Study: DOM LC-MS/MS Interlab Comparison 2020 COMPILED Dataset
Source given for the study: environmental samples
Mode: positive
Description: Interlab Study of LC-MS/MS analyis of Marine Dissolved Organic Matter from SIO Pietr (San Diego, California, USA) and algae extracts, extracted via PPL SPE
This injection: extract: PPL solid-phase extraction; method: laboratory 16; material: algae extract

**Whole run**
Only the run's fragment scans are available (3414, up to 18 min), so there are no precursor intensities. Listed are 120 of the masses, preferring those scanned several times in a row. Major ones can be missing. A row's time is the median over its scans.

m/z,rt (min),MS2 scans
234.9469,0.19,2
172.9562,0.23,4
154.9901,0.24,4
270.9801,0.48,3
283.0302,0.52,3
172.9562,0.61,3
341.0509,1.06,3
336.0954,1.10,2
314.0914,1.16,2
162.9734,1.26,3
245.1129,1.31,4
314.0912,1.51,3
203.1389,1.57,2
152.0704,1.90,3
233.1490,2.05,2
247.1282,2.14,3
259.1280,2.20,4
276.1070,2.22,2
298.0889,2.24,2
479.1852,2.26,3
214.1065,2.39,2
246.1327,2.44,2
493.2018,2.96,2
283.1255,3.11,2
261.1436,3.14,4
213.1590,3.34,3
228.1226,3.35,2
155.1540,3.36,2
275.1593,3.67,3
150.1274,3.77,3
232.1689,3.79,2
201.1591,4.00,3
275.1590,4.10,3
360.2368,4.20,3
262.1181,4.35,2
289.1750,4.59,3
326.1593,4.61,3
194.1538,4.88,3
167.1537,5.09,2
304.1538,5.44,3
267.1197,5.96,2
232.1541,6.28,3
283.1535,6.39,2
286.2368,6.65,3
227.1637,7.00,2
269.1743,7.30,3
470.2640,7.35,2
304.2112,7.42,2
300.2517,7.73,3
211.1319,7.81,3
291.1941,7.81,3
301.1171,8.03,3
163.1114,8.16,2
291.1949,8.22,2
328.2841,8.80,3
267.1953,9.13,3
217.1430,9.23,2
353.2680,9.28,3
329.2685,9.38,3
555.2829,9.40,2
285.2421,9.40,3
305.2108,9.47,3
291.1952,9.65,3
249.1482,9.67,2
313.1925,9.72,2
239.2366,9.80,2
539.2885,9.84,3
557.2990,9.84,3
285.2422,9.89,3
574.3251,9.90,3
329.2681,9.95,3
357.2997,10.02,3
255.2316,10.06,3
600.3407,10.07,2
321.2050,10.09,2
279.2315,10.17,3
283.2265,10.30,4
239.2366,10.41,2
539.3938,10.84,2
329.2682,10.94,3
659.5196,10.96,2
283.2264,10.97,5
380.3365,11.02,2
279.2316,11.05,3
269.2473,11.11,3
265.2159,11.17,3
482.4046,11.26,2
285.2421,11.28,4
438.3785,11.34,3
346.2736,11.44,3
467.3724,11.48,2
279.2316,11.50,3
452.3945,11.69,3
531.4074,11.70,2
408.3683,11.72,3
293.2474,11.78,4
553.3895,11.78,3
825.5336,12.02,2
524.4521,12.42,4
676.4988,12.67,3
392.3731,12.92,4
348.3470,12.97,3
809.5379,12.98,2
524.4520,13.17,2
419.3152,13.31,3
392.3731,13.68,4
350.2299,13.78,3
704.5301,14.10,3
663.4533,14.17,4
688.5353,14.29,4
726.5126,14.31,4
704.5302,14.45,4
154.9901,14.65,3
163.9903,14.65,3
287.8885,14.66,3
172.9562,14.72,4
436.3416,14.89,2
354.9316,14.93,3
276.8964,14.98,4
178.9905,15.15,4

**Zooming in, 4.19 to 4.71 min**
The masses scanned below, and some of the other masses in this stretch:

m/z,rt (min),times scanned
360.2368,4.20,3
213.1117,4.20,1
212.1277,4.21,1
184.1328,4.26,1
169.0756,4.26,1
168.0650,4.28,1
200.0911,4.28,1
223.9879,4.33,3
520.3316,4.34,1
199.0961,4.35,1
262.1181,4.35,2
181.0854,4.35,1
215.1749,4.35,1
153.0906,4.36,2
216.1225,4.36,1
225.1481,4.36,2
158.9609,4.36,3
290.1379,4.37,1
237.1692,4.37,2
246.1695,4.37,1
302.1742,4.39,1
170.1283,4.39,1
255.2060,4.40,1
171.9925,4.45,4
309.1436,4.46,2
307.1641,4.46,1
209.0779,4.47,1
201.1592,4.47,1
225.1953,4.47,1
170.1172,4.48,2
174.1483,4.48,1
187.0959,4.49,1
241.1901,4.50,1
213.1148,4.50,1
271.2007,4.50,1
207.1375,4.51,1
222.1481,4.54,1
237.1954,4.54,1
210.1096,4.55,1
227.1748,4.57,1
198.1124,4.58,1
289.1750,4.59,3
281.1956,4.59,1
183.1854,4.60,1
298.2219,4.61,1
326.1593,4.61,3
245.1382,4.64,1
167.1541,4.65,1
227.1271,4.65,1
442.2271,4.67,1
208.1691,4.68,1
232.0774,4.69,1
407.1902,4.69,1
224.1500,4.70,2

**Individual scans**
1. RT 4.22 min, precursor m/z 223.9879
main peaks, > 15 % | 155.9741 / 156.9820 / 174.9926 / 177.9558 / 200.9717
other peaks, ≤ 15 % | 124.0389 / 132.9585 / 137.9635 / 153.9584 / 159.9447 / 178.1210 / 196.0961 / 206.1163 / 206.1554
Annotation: Likely inorganic or metal-containing ion. (p = 0.80)

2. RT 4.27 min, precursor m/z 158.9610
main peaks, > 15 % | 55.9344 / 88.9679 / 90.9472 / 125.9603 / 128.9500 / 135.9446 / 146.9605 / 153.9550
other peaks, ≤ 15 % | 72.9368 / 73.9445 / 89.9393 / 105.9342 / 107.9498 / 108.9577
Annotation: Likely inorganic or metal-containing ion. (p = 0.80)

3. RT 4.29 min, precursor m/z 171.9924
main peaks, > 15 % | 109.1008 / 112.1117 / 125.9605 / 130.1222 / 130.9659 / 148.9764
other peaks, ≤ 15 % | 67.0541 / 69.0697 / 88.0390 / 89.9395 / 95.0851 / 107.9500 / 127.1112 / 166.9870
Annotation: Likely inorganic or metal-containing ion. (p = 0.80)

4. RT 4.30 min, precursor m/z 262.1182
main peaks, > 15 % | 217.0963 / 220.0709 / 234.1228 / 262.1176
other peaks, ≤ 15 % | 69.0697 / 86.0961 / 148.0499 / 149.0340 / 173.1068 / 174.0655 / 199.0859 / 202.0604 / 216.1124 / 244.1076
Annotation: [M+H]+, C13H15N3O3, CC(C)C1(C)N=C(c2ncccc2C(=O)O)NC1=O, Imazapyr [level 2].
Annotated peaks: 262.1176 = C13H16N3O3+ precursor; 244.1076 = C13H14N3O2+ loss of H2O; 234.1228 = C12H16N3O2+ loss of CO; 220.0709 = C10H10N3O3+ loss of C3H6; 217.0963 = C12H13N2O2+ loss of CH3NO; 216.1124 = C12H14N3O+ loss of CH2O2; 202.0604 = C10H8N3O2+ loss of C3H8O; 199.0859 = C12H11N2O+ loss of CH5NO2; 174.0655 = C9H8N3O+ loss of C4H8O2; 173.1068 = C11H13N2+ loss of C2H3NO3; 149.0340 = C7H5N2O2+ loss of C6H11NO; 148.0499 = C7H6N3O+ loss of C6H10O2; 86.0961 = C5H12N+ loss of C8H4N2O3; 69.0697 = C5H9+ loss of C8H7N3O3

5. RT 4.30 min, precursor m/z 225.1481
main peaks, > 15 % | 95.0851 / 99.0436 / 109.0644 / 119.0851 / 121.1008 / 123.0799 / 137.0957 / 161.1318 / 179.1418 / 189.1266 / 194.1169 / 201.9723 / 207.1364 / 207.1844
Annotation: Likely formula C13H20O3 ([M+H]+, ion C13H21O3+). (p = 0.87).
Annotated peaks: 189.1266 = C13H17O+ loss of 2 H2O; 179.1418 = C12H19O+ loss of CH2O2; 161.1318 = C12H17+ loss of CH2O2 + H2O; 137.0957 = C9H13O+ loss of C4H8O2; 123.0799 = C8H11O+ loss of C5H10O2; 121.1008 = C9H13+ loss of C4H8O3; 119.0851 = C9H11+ loss of C4H10O3; 109.0644 = C7H9O+ loss of C6H12O2; 99.0436 = C5H7O2+ loss of C8H14O; 95.0851 = C7H11+ loss of C6H10O3

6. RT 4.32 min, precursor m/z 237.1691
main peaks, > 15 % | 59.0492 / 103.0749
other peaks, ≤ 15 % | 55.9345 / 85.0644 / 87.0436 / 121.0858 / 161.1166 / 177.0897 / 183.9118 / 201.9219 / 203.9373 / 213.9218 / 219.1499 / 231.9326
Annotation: Likely formula C11H24O5 ([M+H]+, ion C11H25O5+). (p = 0.99). Class: Organooxygen compounds.
Annotated peaks: 103.0749 = C5H11O2+ loss of C6H14O3; 59.0492 = C3H7O+ loss of C8H18O4
Candidates for C11H24O5 [M+H]+, with the chance of each: 1-[1-[2-(2-methoxyethoxy)ethoxy]propan-2-yloxy]propan-2-ol, COCCOCCOCC(C)OCC(C)O 0.11; COCCOCCOCC(C)OCCOC (in silico) 0.06; COCCOCCCOCCOCCOC (in silico) 0.04; 2-[2-[2-(2-methoxyethoxy)ethoxy]propoxy]propan-1-ol, COCCOCCOC(C)COC(C)CO 0.04; none of these 0.75

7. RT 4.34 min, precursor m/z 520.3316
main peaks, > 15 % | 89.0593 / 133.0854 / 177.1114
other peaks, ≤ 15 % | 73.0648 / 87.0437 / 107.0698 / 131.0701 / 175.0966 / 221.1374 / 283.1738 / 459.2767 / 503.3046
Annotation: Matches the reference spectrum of undecaethylene glycol. Formula C22H46O12, ion [M+NH4]+, structure C(CO)OCCOCCOCCOCCOCCOCCOCCOCCOCCOCCO. (Organic oxygen compounds > Organooxygen compounds).
Annotated peaks: 503.3046 = C22H47O12+ loss of NH3; 221.1374 = C10H21O5+ from *CCOCCOCCOCCOCCO; 177.1114 = C8H17O4+ from *CCOCCOCCOCCO; 175.0966 = C8H15O4+; 133.0854 = C6H13O3+ from *CCOCCOCCO; 131.0701 = C6H11O3+; 89.0593 = C4H9O2+ from *CCOCCO; 87.0437 = C4H7O2+; 73.0648 = C4H9O+

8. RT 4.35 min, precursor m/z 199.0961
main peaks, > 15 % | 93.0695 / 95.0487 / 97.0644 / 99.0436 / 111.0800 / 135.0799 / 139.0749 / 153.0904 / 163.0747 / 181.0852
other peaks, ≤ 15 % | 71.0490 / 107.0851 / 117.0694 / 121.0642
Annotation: Composition C10H15O4+; not identified further. (p = 1.00).
Annotated peaks: 181.0852 = C10H13O3+ loss of H2O; 163.0747 = C10H11O2+ loss of 2 H2O; 153.0904 = C9H13O2+ loss of CH2O2; 139.0749 = C8H11O2+ loss of C2H4O2; 135.0799 = C9H11O+ loss of CH2O2 + H2O; 121.0642 = C8H9O+ loss of C2H6O3; 117.0694 = C9H9+; 111.0800 = C7H11O+ loss of C3H4O3; 107.0851 = C8H11+ loss of C2H4O4; 99.0436 = C5H7O2+ loss of C5H8O2; 97.0644 = C6H9O+ loss of C4H6O3; 95.0487 = C6H7O+ loss of C4H8O3; 93.0695 = C7H9+ loss of C3H6O4; 71.0490 = C4H7O+ loss of C6H8O3

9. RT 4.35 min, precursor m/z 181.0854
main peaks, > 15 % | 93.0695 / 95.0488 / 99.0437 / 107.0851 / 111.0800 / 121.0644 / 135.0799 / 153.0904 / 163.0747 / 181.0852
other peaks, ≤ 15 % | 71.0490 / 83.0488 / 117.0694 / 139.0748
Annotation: Composition C10H13O3+; not identified further. Possibly formed in the source. (p = 1.00).
Annotated peaks: 181.0852 = C10H13O3+ precursor; 163.0747 = C10H11O2+ loss of H2O; 153.0904 = C9H13O2+ loss of CO; 139.0748 = C8H11O2+ loss of C2H2O; 135.0799 = C9H11O+ loss of CH2O2; 121.0644 = C8H9O+ loss of C2H4O2; 117.0694 = C9H9+ loss of CH2O2 + H2O; 111.0800 = C7H11O+ loss of C3H2O2; 107.0851 = C8H11+ loss of C2H2O3; 99.0437 = C5H7O2+ loss of C5H6O; 95.0488 = C6H7O+ loss of C4H6O2; 93.0695 = C7H9+ loss of C3H4O3; 83.0488 = C5H7O+ loss of C5H6O2; 71.0490 = C4H7O+ loss of C6H6O2

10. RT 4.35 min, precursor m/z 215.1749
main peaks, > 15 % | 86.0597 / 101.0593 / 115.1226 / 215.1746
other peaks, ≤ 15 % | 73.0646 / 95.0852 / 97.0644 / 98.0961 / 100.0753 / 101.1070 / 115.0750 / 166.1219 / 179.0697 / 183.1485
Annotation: Composition C11H23N2O2+; not identified further. (p = 0.95).
Annotated peaks: 215.1746 = C11H23N2O2+ precursor; 183.1485 = C10H19N2O+ loss of CH4O; 115.1226 = C6H15N2+ loss of C5H8O2; 115.0750 = C6H11O2+ loss of C5H12N2; 101.1070 = C5H13N2+ loss of C6H10O2; 101.0593 = C5H9O2+ loss of C6H14N2; 100.0753 = C5H10NO+ loss of C6H13NO; 95.0852 = C7H11+ loss of C4H12N2O2; 86.0597 = C4H8NO+ loss of C7H15NO; 73.0646 = C4H9O+ loss of C7H14N2O

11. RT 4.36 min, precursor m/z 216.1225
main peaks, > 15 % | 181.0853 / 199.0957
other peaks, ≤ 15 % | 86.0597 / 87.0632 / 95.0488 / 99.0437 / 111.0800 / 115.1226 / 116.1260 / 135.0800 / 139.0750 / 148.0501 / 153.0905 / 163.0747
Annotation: Composition C10H18NO4+; not identified further. (p = 1.00).
Annotated peaks: 199.0957 = C10H15O4+ loss of NH3; 181.0853 = C10H13O3+ loss of H2O + NH3; 163.0747 = C10H11O2+ loss of 2 H2O + NH3; 153.0905 = C9H13O2+ loss of CH5NO2; 139.0750 = C8H11O2+ loss of C2H7NO2; 135.0800 = C9H11O+; 99.0437 = C5H7O2+ loss of C5H11NO2; 95.0488 = C6H7O+ loss of C4H11NO3

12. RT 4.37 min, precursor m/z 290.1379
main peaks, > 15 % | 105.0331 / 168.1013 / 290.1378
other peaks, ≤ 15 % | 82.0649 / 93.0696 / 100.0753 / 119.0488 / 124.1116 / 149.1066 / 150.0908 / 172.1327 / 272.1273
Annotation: [M+H]+, C16H19NO4, CN1C2CCC1C(C(=O)O)C(OC(=O)c1ccccc1)C2, Benzoylecgonine [level 2]. (Benzene and substituted derivatives).
Annotated peaks: 290.1378 = C16H20NO4+ precursor; 272.1273 = C16H18NO3+ loss of H2O; 168.1013 = C9H14NO2+ from *C1CC2CCC(C1C(=O)O)N2C; 150.0908 = C9H12NO+ loss of C7H8O3; 124.1116 = C8H14N+ loss of C8H6O4; 119.0488 = C8H7O+ loss of C8H13NO3; 105.0331 = C7H5O+ benzoyl; 100.0753 = C5H10NO+ loss of C11H10O3; 93.0696 = C7H9+ loss of C9H11NO4; 82.0649 = C5H8N+

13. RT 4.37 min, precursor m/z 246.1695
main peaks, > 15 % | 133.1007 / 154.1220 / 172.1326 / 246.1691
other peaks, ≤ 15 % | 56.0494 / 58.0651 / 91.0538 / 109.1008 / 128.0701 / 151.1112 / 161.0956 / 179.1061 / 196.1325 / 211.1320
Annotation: Composition C12H24NO4+; not identified further. (p = 0.99).
Annotated peaks: 246.1691 = C12H24NO4+ precursor; 196.1325 = C11H18NO2+; 179.1061 = C11H15O2+; 172.1326 = C9H18NO2+ loss of C3H6O2; 161.0956 = C11H13O+; 154.1220 = C9H16NO+ loss of C3H8O3; 151.1112 = C10H15O+; 133.1007 = C10H13+; 109.1008 = C8H13+ loss of C4H11NO4

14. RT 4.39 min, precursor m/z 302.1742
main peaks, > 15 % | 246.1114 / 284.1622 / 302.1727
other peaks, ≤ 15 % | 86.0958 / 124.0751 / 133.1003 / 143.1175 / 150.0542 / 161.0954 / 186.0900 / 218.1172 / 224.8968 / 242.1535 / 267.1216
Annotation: Likely formula C18H23NO3 ([M+H]+, ion C18H24NO3+). (p = 0.93).
Annotated peaks: 302.1727 = C18H24NO3+ precursor; 246.1114 = C14H16NO3+ loss of C4H8; 242.1535 = C16H20NO+ loss of C2H4O2; 218.1172 = C13H16NO2+ loss of C5H8O; 186.0900 = C12H12NO+ loss of C6H12O2; 161.0954 = C11H13O+ loss of C7H11NO2; 150.0542 = C8H8NO2+ loss of C10H16O; 133.1003 = C10H13+ loss of C8H11NO3; 124.0751 = C7H10NO+ loss of C11H14O2; 86.0958 = C5H12N+

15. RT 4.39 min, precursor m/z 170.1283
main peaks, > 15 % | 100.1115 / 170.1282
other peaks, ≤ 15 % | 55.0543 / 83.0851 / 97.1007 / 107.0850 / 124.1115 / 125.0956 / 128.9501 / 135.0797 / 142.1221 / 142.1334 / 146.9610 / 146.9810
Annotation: Likely formula C8H15N3O ([M+H]+, ion C8H16N3O+). (p = 0.91).
Annotated peaks: 170.1282 = C8H16N3O+ precursor; 142.1334 = C7H16N3+ loss of CO; 100.1115 = C6H14N+ loss of C2H2N2O; 97.1007 = C7H13+ loss of CH3N3O; 83.0851 = C6H11+ loss of C2H5N3O; 55.0543 = C4H7+ loss of C4H9N3O
Candidates for C8H15N3O [M+H]+, with the chance of each: 2-amino-4-pentyl-1,4-dihydroimidazol-5-one, CCCCCC1N=C(N)NC1=O 0.49; 2-amino-4-methyl-4-(2-methylpropyl)-1H-imidazol-5-one, CC(C)CC1(C)N=C(N)NC1=O 0.04; none of these 0.47

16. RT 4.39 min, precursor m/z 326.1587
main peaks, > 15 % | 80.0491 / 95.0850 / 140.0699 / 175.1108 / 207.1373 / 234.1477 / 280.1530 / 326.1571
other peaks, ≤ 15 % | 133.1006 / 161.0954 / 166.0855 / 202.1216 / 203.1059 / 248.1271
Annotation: Level 3: related to the [M+H]+ ion of 3-Pyrrolidineacetic acid, 2-carboxy-4-[(1Z,3E,5R)-5-carboxy-1-methyl-1,3-hexadien-1-yl]-, (2S,3S,4S)-, CC(=CC=CC(C)C(=O)O)C1CNC(C(=O)O)C1CC(=O)O, with +CH2 (+14.0157 Da). Likely C16H23NO6, observed as [M+H]+. Probably one more CH2 (methylated form or homolog); the site is not known. The scaffold is a hypothesis.
Annotated peaks: 326.1571 = C16H24NO6+ precursor; 280.1530 = C15H22NO4+ loss of CH2O2; 248.1271 = C14H18NO3+ loss of C2H6O3; 234.1477 = C14H20NO2+ loss of C2H4O4; 207.1373 = C13H19O2+ loss of C3H5NO4; 203.1059 = C13H15O2+ loss of C3H9NO4; 202.1216 = C13H16NO+ loss of C3H8O5; 175.1108 = C12H15O+ loss of C4H9NO5; 166.0855 = C9H12NO2+ loss of C7H12O4; 161.0954 = C11H13O+ loss of C5H11NO5; 140.0699 = C7H10NO2+ loss of C9H14O4; 133.1006 = C10H13+ loss of C6H11NO6; 95.0850 = C7H11+; 80.0491 = C5H6N+

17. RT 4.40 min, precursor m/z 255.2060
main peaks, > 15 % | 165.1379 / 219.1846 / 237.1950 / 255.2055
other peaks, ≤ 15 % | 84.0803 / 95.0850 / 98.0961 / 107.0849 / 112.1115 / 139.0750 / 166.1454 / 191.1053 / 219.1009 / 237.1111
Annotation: Ion formula probably C14H27N2O2+. (p = 0.58).
Annotated peaks: 255.2055 = C14H27N2O2+ precursor; 237.1950 = C14H25N2O+ loss of H2O; 219.1846 = C14H23N2+ loss of 2 H2O; 165.1379 = C10H17N2+ loss of C4H10O2; 112.1115 = C7H14N+ loss of C7H13NO2; 107.0849 = C8H11+ loss of C6H16N2O2; 98.0961 = C6H12N+ loss of C8H15NO2; 95.0850 = C7H11+ loss of C7H16N2O2; 84.0803 = C5H10N+ loss of C9H17NO2

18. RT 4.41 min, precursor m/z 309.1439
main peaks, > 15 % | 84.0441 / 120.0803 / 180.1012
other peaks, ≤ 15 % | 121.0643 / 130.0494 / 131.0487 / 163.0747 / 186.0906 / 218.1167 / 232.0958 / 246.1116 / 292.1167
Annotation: Likely formula C15H20N2O5 ([M+H]+, ion C15H21N2O5+). (p = 1.00). Class: Carboxylic acids and derivatives.
Annotated peaks: 292.1167 = C15H18NO5+ loss of NH3; 186.0906 = C12H12NO+ loss of C3H9NO4; 180.1012 = C10H14NO2+ loss of C5H7NO3; 163.0747 = C10H11O2+ loss of C5H10N2O3; 130.0494 = C5H8NO3+ loss of C10H13NO2; 121.0643 = C8H9O+ loss of C7H12N2O4; 120.0803 = C8H10N+ loss of C7H11NO5; 84.0441 = C4H6NO+
Candidates for C15H20N2O5 [M+H]+, with the chance of each: COC(=O)C(Cc1ccccc1)NC(=O)CCC(N)C(=O)O (in silico) 0.23; none of these 0.77

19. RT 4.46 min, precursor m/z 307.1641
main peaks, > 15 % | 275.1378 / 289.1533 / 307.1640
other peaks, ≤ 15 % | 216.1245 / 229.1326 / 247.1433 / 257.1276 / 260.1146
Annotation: Likely formula C16H22N2O4 ([M+H]+, ion C16H23N2O4+). (p = 0.76).
Annotated peaks: 307.1640 = C16H23N2O4+ precursor; 289.1533 = C16H21N2O3+ loss of H2O; 275.1378 = C15H19N2O3+ loss of CH4O; 229.1326 = C14H17N2O+ loss of C2H6O3

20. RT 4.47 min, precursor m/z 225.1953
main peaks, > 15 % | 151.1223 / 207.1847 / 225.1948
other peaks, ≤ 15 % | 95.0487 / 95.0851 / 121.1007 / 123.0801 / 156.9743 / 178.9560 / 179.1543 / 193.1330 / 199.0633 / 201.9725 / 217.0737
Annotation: Likely formula C13H24N2O ([M+H]+, ion C13H25N2O+). (p = 0.81).
Annotated peaks: 225.1948 = C13H25N2O+ precursor; 207.1847 = C13H23N2+ loss of H2O; 179.1543 = C11H19N2+ loss of C2H6O; 151.1223 = C9H15N2+ loss of C4H10O; 95.0487 = C6H7O+ loss of C7H18N2

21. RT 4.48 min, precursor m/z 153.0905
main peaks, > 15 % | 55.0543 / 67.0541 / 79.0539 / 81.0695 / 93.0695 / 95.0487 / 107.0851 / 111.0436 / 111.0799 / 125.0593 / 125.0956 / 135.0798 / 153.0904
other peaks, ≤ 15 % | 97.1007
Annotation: Composition C9H13O2+; not identified further. Possibly formed in the source. (p = 1.00).
Annotated peaks: 153.0904 = C9H13O2+ precursor; 135.0798 = C9H11O+ loss of H2O; 125.0956 = C8H13O+ loss of CO; 125.0593 = C7H9O2+ loss of C2H4; 111.0799 = C7H11O+ loss of C2H2O; 111.0436 = C6H7O2+ loss of C3H6; 107.0851 = C8H11+ loss of CH2O2; 97.1007 = C7H13+ loss of C2O2; 95.0487 = C6H7O+ loss of C3H6O; 93.0695 = C7H9+ loss of C2H4O2; 81.0695 = C6H9+ loss of C3H4O2; 79.0539 = C6H7+ loss of C3H6O2; 67.0541 = C5H7+ loss of C4H6O2; 55.0543 = C4H7+ loss of C5H6O2

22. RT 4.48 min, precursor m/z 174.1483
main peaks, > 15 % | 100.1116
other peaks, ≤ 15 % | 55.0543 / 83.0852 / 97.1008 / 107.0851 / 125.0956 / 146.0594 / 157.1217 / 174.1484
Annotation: Likely formula C9H19NO2 ([M+H]+, ion C9H20NO2+). (p = 0.98).
Annotated peaks: 174.1484 = C9H20NO2+ precursor; 125.0956 = C8H13O+; 100.1116 = C6H14N+ loss of C3H6O2; 97.1008 = C7H13+ loss of C2H7NO2; 83.0852 = C6H11+ loss of C3H9NO2; 55.0543 = C4H7+ loss of C5H13NO2

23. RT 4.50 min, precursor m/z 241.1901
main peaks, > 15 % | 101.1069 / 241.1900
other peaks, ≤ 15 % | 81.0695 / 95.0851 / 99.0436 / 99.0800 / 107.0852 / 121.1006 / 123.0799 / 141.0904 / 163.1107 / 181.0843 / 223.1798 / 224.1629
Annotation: Composition C13H25N2O2+; not identified further. (p = 0.96).
Annotated peaks: 241.1900 = C13H25N2O2+ precursor; 223.1798 = C13H23N2O+ loss of H2O; 141.0904 = C8H13O2+ loss of C5H12N2; 123.0799 = C8H11O+ loss of C5H14N2O; 101.1069 = C5H13N2+ loss of C8H12O2; 95.0851 = C7H11+ loss of C6H14N2O2

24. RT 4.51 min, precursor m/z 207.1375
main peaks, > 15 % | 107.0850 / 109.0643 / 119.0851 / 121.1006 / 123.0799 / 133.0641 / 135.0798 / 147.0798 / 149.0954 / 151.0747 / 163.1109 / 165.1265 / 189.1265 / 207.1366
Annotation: Composition C13H19O2+; not identified further. (p = 1.00).
Annotated peaks: 207.1366 = C13H19O2+ precursor; 189.1265 = C13H17O+ loss of H2O; 165.1265 = C11H17O+ loss of C2H2O; 163.1109 = C11H15O+ loss of C2H4O; 151.0747 = C9H11O2+ loss of C4H8; 149.0954 = C10H13O+ loss of C3H6O; 147.0798 = C10H11O+ loss of C3H8O; 135.0798 = C9H11O+ loss of C4H8O; 133.0641 = C9H9O+ loss of C4H10O; 123.0799 = C8H11O+ loss of C5H8O; 121.1006 = C9H13+ loss of C4H6O2; 119.0851 = C9H11+ loss of C4H8O2; 109.0643 = C7H9O+ loss of C6H10O; 107.0850 = C8H11+ loss of C5H8O2
Candidates for C13H18O2 [M+H]+, with the chance of each: 4-Oxo-b-ionone, CC(=O)C=CC1=C(C)C(=O)CCC1(C)C 0.04; 3,5,5-trimethyl-4-[(E)-3-oxobut-1-enyl]cyclohex-2-en-1-one, CC(=O)C=CC1C(C)=CC(=O)CC1(C)C 0.04; CC1=CCC2(O1)C(C)=CC(=O)CC2(C)C 0.04; none of these 0.88

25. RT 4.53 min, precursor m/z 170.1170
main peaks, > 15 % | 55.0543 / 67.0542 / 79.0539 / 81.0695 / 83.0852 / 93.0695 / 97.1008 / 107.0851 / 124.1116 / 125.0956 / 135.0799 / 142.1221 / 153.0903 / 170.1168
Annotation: Composition C9H16NO2+; not identified further. (p = 1.00).
Annotated peaks: 170.1168 = C9H16NO2+ precursor; 153.0903 = C9H13O2+ loss of NH3; 142.1221 = C8H16NO+ loss of CO; 135.0799 = C9H11O+ loss of H2O + NH3; 125.0956 = C8H13O+ loss of CH3NO; 124.1116 = C8H14N+ loss of CH2O2; 107.0851 = C8H11+ loss of CH5NO2; 97.1008 = C7H13+ loss of C2H3NO2; 93.0695 = C7H9+ loss of C2H7NO2; 83.0852 = C6H11+ loss of C3H5NO2; 81.0695 = C6H9+ loss of C3H7NO2; 79.0539 = C6H7+ loss of C3H9NO2; 67.0542 = C5H7+ loss of C4H9NO2; 55.0543 = C4H7+ loss of C5H9NO2

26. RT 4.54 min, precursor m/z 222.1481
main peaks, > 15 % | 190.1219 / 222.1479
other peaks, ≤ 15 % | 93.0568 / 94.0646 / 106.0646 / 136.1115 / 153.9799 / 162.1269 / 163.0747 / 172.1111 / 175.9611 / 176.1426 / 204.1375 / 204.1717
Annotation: Composition C13H20NO2+; not identified further. (p = 0.99).
Annotated peaks: 222.1479 = C13H20NO2+ precursor; 204.1375 = C13H18NO+ loss of H2O; 190.1219 = C12H16NO+ loss of CH4O; 162.1269 = C11H16N+ loss of C2H4O2; 106.0646 = C7H8N+ loss of C6H12O2

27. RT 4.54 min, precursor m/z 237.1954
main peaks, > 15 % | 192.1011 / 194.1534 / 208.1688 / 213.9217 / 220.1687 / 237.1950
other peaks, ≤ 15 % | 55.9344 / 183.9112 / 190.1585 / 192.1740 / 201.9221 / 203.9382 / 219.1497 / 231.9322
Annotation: Ion formula probably C14H25N2O+. (p = 0.65).
Annotated peaks: 237.1950 = C14H25N2O+ precursor; 220.1687 = C14H22NO+ loss of NH3; 208.1688 = C13H22NO+ loss of CH3N; 194.1534 = C12H20NO+ loss of C2H5N; 192.1740 = C13H22N+ loss of CH3NO; 190.1585 = C13H20N+ loss of CH5NO

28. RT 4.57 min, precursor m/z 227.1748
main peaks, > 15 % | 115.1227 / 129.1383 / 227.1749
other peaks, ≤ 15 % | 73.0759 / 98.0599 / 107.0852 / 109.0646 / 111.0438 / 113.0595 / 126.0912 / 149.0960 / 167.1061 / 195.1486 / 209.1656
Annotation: Ion formula probably C12H23N2O2+. (p = 0.81).
Annotated peaks: 227.1749 = C12H23N2O2+ precursor; 195.1486 = C11H19N2O+ loss of CH4O; 167.1061 = C10H15O2+ loss of C2H8N2; 149.0960 = C10H13O+; 129.1383 = C7H17N2+ loss of C5H6O2; 126.0912 = C7H12NO+ loss of C5H11NO; 115.1227 = C6H15N2+ loss of C6H8O2; 113.0595 = C6H9O2+ loss of C6H14N2; 111.0438 = C6H7O2+ loss of C6H16N2; 109.0646 = C7H9O+ loss of C5H14N2O; 107.0852 = C8H11+ loss of C4H12N2O2; 98.0599 = C5H8NO+ loss of C7H15NO; 73.0759 = C3H9N2+ loss of C9H14O2

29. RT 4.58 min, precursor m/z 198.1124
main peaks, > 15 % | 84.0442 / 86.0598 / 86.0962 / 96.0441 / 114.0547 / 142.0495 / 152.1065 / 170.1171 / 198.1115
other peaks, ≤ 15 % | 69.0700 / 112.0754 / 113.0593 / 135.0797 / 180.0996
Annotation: Composition C10H16NO3+; not identified further. (p = 0.99).
Annotated peaks: 198.1115 = C10H16NO3+ precursor; 170.1171 = C9H16NO2+ loss of CO; 152.1065 = C9H14NO+ loss of CH2O2; 142.0495 = C6H8NO3+ loss of C4H8; 135.0797 = C9H11O+ loss of CH5NO2; 114.0547 = C5H8NO2+ loss of C5H8O; 113.0593 = C6H9O2+ loss of C4H7NO; 112.0754 = C6H10NO+ loss of C4H6O2; 96.0441 = C5H6NO+ loss of C5H10O2; 86.0962 = C5H12N+ loss of C5H4O3; 86.0598 = C4H8NO+ loss of C6H8O2; 84.0442 = C4H6NO+ loss of C6H10O2; 69.0700 = C5H9+ loss of C5H7NO3

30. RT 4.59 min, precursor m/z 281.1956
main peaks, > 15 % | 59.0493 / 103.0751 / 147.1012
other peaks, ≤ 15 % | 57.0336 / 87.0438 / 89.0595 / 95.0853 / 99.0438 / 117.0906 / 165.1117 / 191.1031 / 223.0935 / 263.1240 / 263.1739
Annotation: Likely formula C13H28O6 ([M+H]+, ion C13H29O6+). (p = 0.97). Class: Organooxygen compounds.
Annotated peaks: 147.1012 = C7H15O3+ loss of C6H14O3; 103.0751 = C5H11O2+ loss of C8H18O4; 59.0493 = C3H7O+

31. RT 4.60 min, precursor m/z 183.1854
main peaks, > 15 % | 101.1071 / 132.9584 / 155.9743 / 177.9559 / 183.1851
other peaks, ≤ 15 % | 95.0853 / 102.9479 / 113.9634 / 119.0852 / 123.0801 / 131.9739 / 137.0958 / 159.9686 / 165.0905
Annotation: Ion formula probably C11H23N2+. Another ion of the same compound would help confirm this.

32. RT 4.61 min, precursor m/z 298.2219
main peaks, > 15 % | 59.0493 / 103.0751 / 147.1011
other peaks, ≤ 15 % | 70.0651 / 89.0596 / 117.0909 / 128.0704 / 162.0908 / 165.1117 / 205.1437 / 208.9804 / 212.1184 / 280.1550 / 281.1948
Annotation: Appears at about the same time as scan 30, and the two masses fit one molecule, C13H28O6, as [M+H]+ there and [M+NH4]+ here. That would make the ion C13H32NO6+.
Annotated peaks: 281.1948 = C13H29O6+ loss of NH3; 165.1117 = C7H17O4+ loss of C6H15NO2; 147.1011 = C7H15O3+; 103.0751 = C5H11O2+; 59.0493 = C3H7O+
Candidates for C13H28O6 [M+NH4]+, with the chance of each: COCCOCCCOCCOCCOCCOC (in silico) 0.09; OCCCOCCCOCCCOCCOCCO (in silico) 0.03; none of these 0.88

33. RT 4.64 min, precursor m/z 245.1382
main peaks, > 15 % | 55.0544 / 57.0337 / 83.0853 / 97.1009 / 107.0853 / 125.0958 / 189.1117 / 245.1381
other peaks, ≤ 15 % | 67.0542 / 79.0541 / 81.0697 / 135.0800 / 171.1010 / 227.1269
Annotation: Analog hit: Diethyl 2-methyl-3-oxosuccinate | CCOC(=O)C(=O)C(C)C(=O)OCC | [M+H]+ | delta +42.0470 | +C3H6. Ion C12H21O5+, neutral C12H20O5. The link is tentative.
Annotated peaks: 245.1381 = C12H21O5+ precursor; 189.1117 = C9H17O4+ loss of C3H4O; 171.1010 = C9H15O3+ loss of C3H6O2; 135.0800 = C9H11O+; 125.0958 = C8H13O+ loss of C4H8O4; 107.0853 = C8H11+ loss of C4H10O5; 97.1009 = C7H13+ loss of C5H8O5; 83.0853 = C6H11+ loss of C6H10O5; 81.0697 = C6H9+ loss of C6H12O5; 79.0541 = C6H7+ loss of C6H14O5; 67.0542 = C5H7+ loss of C7H14O5; 57.0337 = C3H5O+ loss of C9H16O4; 55.0544 = C4H7+ loss of C8H14O5

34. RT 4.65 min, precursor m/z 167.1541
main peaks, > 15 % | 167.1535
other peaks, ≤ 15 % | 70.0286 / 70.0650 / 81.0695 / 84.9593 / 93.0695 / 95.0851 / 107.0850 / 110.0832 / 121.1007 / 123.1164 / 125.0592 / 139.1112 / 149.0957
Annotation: Composition C10H19N2+; not identified further. (p = 0.94).
Annotated peaks: 167.1535 = C10H19N2+ precursor; 123.1164 = C9H15+ loss of CH4N2; 121.1007 = C9H13+ loss of CH6N2; 107.0850 = C8H11+ loss of C2H8N2; 95.0851 = C7H11+ loss of C3H8N2; 93.0695 = C7H9+ loss of C3H10N2; 81.0695 = C6H9+ loss of C4H10N2; 70.0650 = C4H8N+ loss of C6H11N

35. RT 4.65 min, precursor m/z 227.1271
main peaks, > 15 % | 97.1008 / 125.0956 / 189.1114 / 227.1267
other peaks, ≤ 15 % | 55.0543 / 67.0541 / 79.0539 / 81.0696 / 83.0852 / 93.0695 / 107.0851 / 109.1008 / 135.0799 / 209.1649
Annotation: Composition C12H19O4+; not identified further. (p = 1.00).
Annotated peaks: 227.1267 = C12H19O4+ precursor; 189.1114 = C9H17O4+ loss of C3H2; 135.0799 = C9H11O+ loss of C3H8O3; 125.0956 = C8H13O+ loss of C4H6O3; 109.1008 = C8H13+ loss of C4H6O4; 107.0851 = C8H11+ loss of C4H8O4; 97.1008 = C7H13+ loss of C5H6O4; 93.0695 = C7H9+ loss of C5H10O4; 83.0852 = C6H11+ loss of C6H8O4; 81.0696 = C6H9+ loss of C6H10O4; 79.0539 = C6H7+ loss of C6H12O4; 67.0541 = C5H7+ loss of C7H12O4; 55.0543 = C4H7+ loss of C8H12O4

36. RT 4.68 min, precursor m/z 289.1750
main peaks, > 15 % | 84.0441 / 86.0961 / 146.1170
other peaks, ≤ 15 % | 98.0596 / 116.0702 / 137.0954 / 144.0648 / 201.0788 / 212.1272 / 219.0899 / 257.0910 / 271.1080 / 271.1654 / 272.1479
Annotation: Likely formula C13H24N2O5 ([M+H]+, ion C13H25N2O5+). (p = 0.96). Class: Carboxylic acids and derivatives.
Annotated peaks: 272.1479 = C13H22NO5+ loss of NH3; 271.1654 = C13H23N2O4+ loss of H2O; 212.1272 = C11H18NO3+ loss of C2H7NO2; 146.1170 = C7H16NO2+ loss of C6H9NO3; 144.0648 = C6H10NO3+ loss of C7H15NO2; 137.0954 = C9H13O+ loss of C4H12N2O4; 116.0702 = C5H10NO2+ loss of C8H15NO3; 98.0596 = C5H8NO+ loss of C8H17NO4; 86.0961 = C5H12N+; 84.0441 = C4H6NO+
Candidates for C13H24N2O5 [M+H]+, with the chance of each: COC(=O)C(N)CCC(=O)NC(CC(C)C)C(=O)OC (in silico) 0.13; none of these 0.87

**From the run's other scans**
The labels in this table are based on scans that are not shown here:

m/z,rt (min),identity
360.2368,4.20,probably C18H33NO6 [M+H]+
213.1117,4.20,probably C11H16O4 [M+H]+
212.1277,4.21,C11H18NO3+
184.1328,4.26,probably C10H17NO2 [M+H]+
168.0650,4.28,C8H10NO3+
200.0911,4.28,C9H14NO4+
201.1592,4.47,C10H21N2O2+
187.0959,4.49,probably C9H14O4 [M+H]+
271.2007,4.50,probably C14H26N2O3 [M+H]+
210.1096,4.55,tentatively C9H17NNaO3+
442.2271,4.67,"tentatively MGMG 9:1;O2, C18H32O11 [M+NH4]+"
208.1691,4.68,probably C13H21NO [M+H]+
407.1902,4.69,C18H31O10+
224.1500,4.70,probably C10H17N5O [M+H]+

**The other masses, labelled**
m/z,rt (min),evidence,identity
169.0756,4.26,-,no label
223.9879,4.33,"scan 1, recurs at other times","probably an inorganic or metal-containing ion (perhaps background, or a peak's tail)"
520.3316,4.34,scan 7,"putatively undecaethylene glycol, C22H46O12 [M+NH4]+, usually a lab contaminant"
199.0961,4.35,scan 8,C10H15O4+
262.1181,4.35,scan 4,"putatively Imazapyr, C13H15N3O3 [M+H]+"
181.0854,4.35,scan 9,C10H13O3+
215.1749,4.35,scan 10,C11H23N2O2+
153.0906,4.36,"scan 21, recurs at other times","C9H13O2+ (perhaps background, or a peak's tail)"
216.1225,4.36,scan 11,C10H18NO4+
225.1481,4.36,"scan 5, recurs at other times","probably C13H20O3 [M+H]+ (perhaps background, or a peak's tail)"
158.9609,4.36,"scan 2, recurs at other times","probably an inorganic or metal-containing ion (perhaps background, or a peak's tail)"
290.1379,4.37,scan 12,"putatively Benzoylecgonine, C16H19NO4 [M+H]+"
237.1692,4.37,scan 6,probably C11H24O5 [M+H]+
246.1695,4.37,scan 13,C12H24NO4+
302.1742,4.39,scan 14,probably C18H23NO3 [M+H]+
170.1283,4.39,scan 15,probably C8H15N3O [M+H]+
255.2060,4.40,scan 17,tentatively C14H27N2O2+
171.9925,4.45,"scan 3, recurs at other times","probably an inorganic or metal-containing ion (perhaps background, or a peak's tail)"
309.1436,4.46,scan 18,probably C15H20N2O5 [M+H]+
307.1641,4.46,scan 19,probably C16H22N2O4 [M+H]+
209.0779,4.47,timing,probably [M+Na]+ of the molecule that gives 187.0959 (C9H14O4)
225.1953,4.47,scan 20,probably C13H24N2O [M+H]+
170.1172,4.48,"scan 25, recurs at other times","C9H16NO2+ (perhaps background, or a peak's tail)"
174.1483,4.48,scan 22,probably C9H19NO2 [M+H]+
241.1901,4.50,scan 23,C13H25N2O2+
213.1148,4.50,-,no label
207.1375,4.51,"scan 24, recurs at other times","C13H19O2+ (perhaps background, or a peak's tail)"
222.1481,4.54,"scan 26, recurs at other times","C13H20NO2+ (perhaps background, or a peak's tail)"
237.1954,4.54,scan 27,tentatively C14H25N2O+
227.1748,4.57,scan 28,tentatively C12H23N2O2+
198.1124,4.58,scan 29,C10H16NO3+
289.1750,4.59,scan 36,probably C13H24N2O5 [M+H]+
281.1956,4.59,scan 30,probably C13H28O6 [M+H]+
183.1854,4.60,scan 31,tentatively C11H23N2+
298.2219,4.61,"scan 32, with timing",probably [M+NH4]+ of the molecule that gives 281.1956 (C13H28O6)
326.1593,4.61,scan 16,probably C16H23NO6 [M+H]+
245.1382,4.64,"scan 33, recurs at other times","probably C12H20O5 [M+H]+ (perhaps background, or a peak's tail)"
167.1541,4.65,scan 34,C10H19N2+
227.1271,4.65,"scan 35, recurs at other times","C12H19O4+ (perhaps background, or a peak's tail)"
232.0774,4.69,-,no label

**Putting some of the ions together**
- At 4.49 min, 2 masses probably come from one molecule, C9H14O4: 187.0959 [M+H]+ and 209.0779 [M+Na]+.
- At 4.59 min, 2 masses probably come from one molecule, C13H28O6: 281.1956 [M+H]+ and 298.2219 [M+NH4]+.